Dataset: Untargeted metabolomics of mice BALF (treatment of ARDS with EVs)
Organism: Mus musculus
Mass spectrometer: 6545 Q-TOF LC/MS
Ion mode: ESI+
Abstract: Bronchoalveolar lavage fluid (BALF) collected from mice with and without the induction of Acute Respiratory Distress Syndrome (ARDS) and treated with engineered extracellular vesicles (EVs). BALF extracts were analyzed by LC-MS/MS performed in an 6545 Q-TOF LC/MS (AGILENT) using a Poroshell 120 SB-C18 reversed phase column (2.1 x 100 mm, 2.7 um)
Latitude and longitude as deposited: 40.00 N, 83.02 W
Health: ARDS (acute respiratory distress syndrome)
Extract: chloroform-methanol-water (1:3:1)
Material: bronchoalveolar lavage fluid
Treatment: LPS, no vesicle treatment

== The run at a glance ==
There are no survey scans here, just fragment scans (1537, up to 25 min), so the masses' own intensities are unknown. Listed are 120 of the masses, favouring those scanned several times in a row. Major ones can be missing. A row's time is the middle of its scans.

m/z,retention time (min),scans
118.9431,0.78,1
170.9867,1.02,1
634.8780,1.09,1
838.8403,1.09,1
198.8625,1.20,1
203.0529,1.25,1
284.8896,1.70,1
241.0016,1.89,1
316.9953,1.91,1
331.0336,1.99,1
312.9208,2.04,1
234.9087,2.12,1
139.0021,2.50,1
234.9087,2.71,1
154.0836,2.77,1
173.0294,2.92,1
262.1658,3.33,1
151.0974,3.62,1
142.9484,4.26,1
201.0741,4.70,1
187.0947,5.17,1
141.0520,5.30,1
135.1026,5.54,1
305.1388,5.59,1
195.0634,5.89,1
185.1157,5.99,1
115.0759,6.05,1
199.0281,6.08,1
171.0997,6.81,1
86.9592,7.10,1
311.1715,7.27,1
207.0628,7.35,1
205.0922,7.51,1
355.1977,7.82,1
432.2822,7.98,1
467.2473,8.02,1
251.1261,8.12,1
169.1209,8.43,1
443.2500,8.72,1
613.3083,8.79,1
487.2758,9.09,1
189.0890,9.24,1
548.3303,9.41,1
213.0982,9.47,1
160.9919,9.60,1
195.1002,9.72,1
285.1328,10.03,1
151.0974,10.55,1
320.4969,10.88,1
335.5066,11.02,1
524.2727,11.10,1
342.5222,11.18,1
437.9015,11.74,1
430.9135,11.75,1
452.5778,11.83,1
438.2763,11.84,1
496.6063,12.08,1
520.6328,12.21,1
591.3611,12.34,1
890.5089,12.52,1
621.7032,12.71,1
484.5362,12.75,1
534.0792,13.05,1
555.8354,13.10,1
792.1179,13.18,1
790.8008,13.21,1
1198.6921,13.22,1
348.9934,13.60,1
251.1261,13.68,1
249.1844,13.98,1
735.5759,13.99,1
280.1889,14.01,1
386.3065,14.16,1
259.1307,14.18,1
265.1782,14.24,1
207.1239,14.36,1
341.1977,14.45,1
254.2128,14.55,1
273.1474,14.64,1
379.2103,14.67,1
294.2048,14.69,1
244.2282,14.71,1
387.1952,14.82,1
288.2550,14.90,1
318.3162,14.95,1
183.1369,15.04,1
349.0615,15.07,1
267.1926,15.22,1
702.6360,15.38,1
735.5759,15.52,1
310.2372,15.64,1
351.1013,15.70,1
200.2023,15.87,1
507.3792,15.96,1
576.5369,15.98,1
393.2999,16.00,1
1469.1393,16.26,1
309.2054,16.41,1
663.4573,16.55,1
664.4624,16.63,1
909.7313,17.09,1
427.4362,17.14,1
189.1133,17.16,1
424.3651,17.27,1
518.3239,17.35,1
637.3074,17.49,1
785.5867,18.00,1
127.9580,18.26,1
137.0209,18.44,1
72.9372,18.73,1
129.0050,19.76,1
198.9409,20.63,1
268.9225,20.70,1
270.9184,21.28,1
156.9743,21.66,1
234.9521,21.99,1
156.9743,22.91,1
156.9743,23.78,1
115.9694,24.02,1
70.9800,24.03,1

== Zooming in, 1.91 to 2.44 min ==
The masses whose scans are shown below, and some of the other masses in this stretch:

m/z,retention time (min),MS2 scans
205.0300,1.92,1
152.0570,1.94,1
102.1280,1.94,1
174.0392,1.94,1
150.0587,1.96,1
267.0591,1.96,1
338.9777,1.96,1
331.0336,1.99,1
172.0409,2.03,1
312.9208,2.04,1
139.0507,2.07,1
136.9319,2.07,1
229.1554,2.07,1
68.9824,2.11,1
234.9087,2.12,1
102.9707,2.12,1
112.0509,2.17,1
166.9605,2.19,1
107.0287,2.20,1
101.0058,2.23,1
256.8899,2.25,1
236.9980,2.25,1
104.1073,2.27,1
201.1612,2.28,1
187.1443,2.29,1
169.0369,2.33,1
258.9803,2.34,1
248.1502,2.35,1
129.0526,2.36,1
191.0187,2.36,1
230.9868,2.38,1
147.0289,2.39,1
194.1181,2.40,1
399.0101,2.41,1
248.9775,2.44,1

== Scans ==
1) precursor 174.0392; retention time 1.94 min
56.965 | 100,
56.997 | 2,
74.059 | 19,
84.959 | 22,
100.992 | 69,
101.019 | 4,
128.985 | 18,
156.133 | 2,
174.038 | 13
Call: The ion is C5H5N5NaO+. This ion alone may not settle the call. Some main peaks are unassigned, so the spectrum may be mixed.

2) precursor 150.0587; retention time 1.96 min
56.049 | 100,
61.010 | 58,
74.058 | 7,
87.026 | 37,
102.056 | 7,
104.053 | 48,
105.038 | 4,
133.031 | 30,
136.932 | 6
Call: [M+H]+, C5H11NO2S, S(C)CCC(N)C(=O)O, Methionine [level 2]. (Organic acids and derivatives / Carboxylic acids and derivatives).
Peak formulas, by exact mass:
- 56.049 C3H6N+ (loss of C2H6O2S)
- 61.010 C2H5S+ (loss of C3H7NO2)
- 87.026 C4H7S+ (loss of CH5NO2)
- 102.056 C4H8NO2+ (loss of CH4S)
- 104.053 C4H10NS+ (loss of CH2O2)
- 133.031 C5H9O2S+ (loss of NH3)

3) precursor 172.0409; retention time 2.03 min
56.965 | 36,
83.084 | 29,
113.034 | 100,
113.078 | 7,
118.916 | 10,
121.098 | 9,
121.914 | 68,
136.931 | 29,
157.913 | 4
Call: Elutes with scan 2, and together they fit one molecule, C5H11NO2S, as [M+H]+ there and [M+Na]+ here. So this ion is probably C5H11NNaO2S+.

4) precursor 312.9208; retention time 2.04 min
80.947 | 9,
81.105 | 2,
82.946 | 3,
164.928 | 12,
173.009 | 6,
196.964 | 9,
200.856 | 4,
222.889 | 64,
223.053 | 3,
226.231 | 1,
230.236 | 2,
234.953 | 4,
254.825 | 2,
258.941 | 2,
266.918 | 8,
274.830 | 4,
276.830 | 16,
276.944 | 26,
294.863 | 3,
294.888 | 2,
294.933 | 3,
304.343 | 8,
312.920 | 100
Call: Likely inorganic or metal-containing ion. A better scan would help confirm this.

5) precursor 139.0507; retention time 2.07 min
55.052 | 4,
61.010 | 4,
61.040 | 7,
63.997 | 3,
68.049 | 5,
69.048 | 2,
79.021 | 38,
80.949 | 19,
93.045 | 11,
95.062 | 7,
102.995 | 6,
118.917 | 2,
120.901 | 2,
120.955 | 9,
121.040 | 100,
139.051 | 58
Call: [M+H]+ of C6H6N2O2, probably Urocanic acid, O=C(O)C=Cc1cnc[nH]1.
Ranked candidates for C6H6N2O2 [M+H]+:
- Urocanic acid, O=C(O)C=Cc1cnc[nH]1, p=81%
- none of these, p=19%
Peak formulas, by exact mass:
- 68.049 C4H6N+ (loss of C2HNO2)
- 93.045 C5H5N2+ (loss of CH2O2)
- 95.062 C5H7N2+ (loss of CO2)
- 121.040 C6H5N2O+ (loss of H2O)
- 139.051 precursor

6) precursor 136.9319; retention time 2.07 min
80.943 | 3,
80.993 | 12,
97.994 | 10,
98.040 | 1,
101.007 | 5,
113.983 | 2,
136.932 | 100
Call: Likely inorganic or metal-containing ion. A better scan would help confirm this.

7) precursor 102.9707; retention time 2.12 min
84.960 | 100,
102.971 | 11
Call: Likely inorganic or metal-containing ion.

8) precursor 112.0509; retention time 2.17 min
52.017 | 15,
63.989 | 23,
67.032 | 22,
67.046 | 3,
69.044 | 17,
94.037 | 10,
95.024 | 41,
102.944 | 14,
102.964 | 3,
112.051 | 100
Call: Ion formula probably C4H6N3O+. This spectrum alone may not be enough to confirm it.

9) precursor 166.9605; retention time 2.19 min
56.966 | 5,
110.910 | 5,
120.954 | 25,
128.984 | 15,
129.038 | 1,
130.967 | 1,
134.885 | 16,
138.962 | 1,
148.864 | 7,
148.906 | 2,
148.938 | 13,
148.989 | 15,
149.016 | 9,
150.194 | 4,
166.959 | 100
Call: Likely inorganic or metal-containing ion. A better scan would help confirm this.

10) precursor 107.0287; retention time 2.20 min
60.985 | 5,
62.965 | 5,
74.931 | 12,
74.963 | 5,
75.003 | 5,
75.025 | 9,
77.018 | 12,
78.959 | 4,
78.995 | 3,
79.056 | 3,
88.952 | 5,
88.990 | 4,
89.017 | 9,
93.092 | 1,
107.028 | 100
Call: Losses from the precursor: H2O to 89.017, CH2O to 77.018, CH4O to 75.003. Formula: undetermined. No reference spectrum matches.

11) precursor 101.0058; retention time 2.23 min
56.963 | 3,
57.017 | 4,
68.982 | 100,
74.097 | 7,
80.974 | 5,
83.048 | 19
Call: Likely inorganic or metal-containing ion.

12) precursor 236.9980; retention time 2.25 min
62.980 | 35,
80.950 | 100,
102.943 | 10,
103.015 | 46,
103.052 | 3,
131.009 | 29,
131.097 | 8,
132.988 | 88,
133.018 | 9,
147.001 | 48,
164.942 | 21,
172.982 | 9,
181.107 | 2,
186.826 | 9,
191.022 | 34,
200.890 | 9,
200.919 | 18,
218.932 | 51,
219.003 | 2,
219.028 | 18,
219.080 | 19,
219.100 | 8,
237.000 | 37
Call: Likely inorganic or metal-containing ion. A better scan would help confirm this.

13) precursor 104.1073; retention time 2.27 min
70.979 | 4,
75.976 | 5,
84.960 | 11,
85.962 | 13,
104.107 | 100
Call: Ion formula probably C5H14NO+.

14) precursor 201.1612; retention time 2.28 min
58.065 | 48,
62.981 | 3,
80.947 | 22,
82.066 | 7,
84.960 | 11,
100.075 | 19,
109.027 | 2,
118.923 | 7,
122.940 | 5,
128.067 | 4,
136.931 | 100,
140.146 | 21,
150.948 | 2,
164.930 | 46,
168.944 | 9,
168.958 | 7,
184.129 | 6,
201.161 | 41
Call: C10H21N2O2+; most likely C10H20N2O2 as [M+H]+. No structure assigned. Some main peaks are unassigned, so the spectrum may be mixed.

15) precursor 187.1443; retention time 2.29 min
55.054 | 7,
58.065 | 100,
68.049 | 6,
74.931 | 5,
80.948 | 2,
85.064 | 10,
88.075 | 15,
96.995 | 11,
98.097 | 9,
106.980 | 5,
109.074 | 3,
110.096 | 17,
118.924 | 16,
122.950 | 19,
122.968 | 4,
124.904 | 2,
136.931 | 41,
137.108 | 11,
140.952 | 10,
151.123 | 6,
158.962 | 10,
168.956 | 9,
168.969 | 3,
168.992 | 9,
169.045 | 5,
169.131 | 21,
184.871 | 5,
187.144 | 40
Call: C9H19N2O2+; most likely C9H18N2O2 as [M+H]+. No structure assigned.
Peak formulas, by exact mass:
- 55.054 C4H7+ (loss of C5H12N2O2)
- 58.065 C3H8N+ (loss of C6H11NO2)
- 68.049 C4H6N+ (loss of C5H13NO2)
- 85.064 C5H9O+ (loss of C4H10N2O)
- 98.097 C6H12N+ (loss of C3H7NO2)
- 110.096 C7H12N+ (loss of C2H7NO2)
- 137.108 C8H13N2+
- 151.123 C9H15N2+ (loss of 2 H2O)
- 187.144 precursor

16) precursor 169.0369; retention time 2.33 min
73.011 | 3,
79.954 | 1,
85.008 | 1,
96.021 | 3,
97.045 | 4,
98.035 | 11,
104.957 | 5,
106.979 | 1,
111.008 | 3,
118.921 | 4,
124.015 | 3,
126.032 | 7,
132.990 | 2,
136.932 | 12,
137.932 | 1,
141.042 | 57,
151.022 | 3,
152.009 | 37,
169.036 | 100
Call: [M+H]+ of C5H4N4O3; best candidate, uncertain: Uric acid, O=c1[nH]c(=O)c2[nH]c(O)nc2[nH]1. A better scan would help confirm this.
Ranked candidates for C5H4N4O3 [M+H]+:
- Uric acid, O=c1[nH]c(=O)c2[nH]c(O)nc2[nH]1, p=56%
- none of these, p=44%
Peak formulas, by exact mass:
- 98.035 C3H4N3O+ (loss of C2HNO2)
- 124.015 C4H2N3O2+ (loss of CH3NO)
- 141.042 C4H5N4O2+ (loss of CO)
- 169.036 precursor

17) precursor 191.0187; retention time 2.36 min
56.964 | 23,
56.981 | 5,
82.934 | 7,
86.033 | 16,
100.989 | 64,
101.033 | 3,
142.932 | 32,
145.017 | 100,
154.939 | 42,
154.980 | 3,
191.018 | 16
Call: Appears at about the same time as scan 16, and the two masses fit one molecule, C5H4N4O3, as [M+H]+ there and [M+Na]+ here. Going by this scan only: C6H7O7+; most likely C6H6O7 as [M+H]+. No structure assigned. Some main peaks are unassigned, so the spectrum may be mixed.

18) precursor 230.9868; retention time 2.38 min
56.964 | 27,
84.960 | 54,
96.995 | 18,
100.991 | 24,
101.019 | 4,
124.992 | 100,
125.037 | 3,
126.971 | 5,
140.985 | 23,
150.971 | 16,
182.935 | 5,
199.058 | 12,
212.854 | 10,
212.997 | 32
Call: Likely inorganic or metal-containing ion. A better scan would help confirm this.

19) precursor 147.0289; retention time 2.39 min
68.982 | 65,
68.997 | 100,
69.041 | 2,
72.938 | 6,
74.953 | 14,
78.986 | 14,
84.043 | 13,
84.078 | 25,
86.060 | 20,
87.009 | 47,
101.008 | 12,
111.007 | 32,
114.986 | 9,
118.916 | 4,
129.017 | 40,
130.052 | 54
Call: The ion is C5H7O5+. A better scan would help confirm this.

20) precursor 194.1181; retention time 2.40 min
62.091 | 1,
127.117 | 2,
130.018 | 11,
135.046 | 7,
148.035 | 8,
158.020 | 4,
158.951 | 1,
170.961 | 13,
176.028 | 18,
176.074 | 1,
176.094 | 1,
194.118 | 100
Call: Ion formula probably C11H16NO2+.

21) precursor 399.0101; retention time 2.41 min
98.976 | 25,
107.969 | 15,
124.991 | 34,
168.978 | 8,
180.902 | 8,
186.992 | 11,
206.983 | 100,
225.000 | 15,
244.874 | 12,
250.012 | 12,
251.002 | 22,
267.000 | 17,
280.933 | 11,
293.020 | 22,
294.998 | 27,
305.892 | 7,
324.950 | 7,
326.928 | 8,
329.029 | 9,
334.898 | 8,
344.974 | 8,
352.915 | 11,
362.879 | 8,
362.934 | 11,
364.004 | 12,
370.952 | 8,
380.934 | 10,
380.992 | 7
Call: Tentative formulas, best first: C8H17O14P2+, score 0.43. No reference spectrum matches.

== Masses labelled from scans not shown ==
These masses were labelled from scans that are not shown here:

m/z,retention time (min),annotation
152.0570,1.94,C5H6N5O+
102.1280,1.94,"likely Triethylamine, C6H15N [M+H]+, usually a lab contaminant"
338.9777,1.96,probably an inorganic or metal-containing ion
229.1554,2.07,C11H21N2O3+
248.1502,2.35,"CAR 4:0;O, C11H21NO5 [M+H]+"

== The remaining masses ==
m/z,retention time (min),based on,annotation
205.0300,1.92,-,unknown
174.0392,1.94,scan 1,probably C5H5N5NaO+ (the spectrum may be mixed)
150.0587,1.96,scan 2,"putatively Methionine, C5H11NO2S [M+H]+"
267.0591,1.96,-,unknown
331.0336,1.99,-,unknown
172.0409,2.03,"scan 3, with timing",probably [M+Na]+ of the molecule that gives 150.0587 (putatively Methionine)
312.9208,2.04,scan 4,probably an inorganic or metal-containing ion
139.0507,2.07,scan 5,"likely Urocanic acid, C6H6N2O2 [M+H]+"
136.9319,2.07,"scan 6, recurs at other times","probably an inorganic or metal-containing ion (perhaps background, or a peak's tail)"
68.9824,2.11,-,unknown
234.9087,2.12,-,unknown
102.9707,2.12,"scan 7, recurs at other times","probably an inorganic or metal-containing ion (perhaps background, or a peak's tail)"
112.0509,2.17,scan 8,tentatively C4H6N3O+
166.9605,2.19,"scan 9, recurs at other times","probably an inorganic or metal-containing ion (perhaps background, or a peak's tail)"
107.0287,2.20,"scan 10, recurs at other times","unknown (perhaps background, or a peak's tail)"
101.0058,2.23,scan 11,probably an inorganic or metal-containing ion
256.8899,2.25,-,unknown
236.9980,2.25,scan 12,probably an inorganic or metal-containing ion
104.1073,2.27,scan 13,tentatively C5H14NO+
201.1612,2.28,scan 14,probably C10H20N2O2 [M+H]+ (the spectrum may be mixed)
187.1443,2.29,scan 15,probably C9H18N2O2 [M+H]+
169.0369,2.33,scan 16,"tentatively Uric acid, C5H4N4O3 [M+H]+"
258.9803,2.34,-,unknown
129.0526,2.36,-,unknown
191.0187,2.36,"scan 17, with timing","probably C6H6O7 [M+H]+ (the spectrum may be mixed), though it may just be [M+Na]+ of the molecule that gives 169.0369 (tentatively Uric acid)"
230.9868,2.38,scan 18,probably an inorganic or metal-containing ion
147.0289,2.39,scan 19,probably C5H7O5+
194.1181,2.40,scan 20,tentatively C11H16NO2+
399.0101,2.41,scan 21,unknown
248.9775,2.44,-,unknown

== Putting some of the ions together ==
- At 1.96 min, 2 masses probably come from one molecule, putatively Methionine (C5H11NO2S): 150.0587 [M+H]+ and 172.0409 [M+Na]+.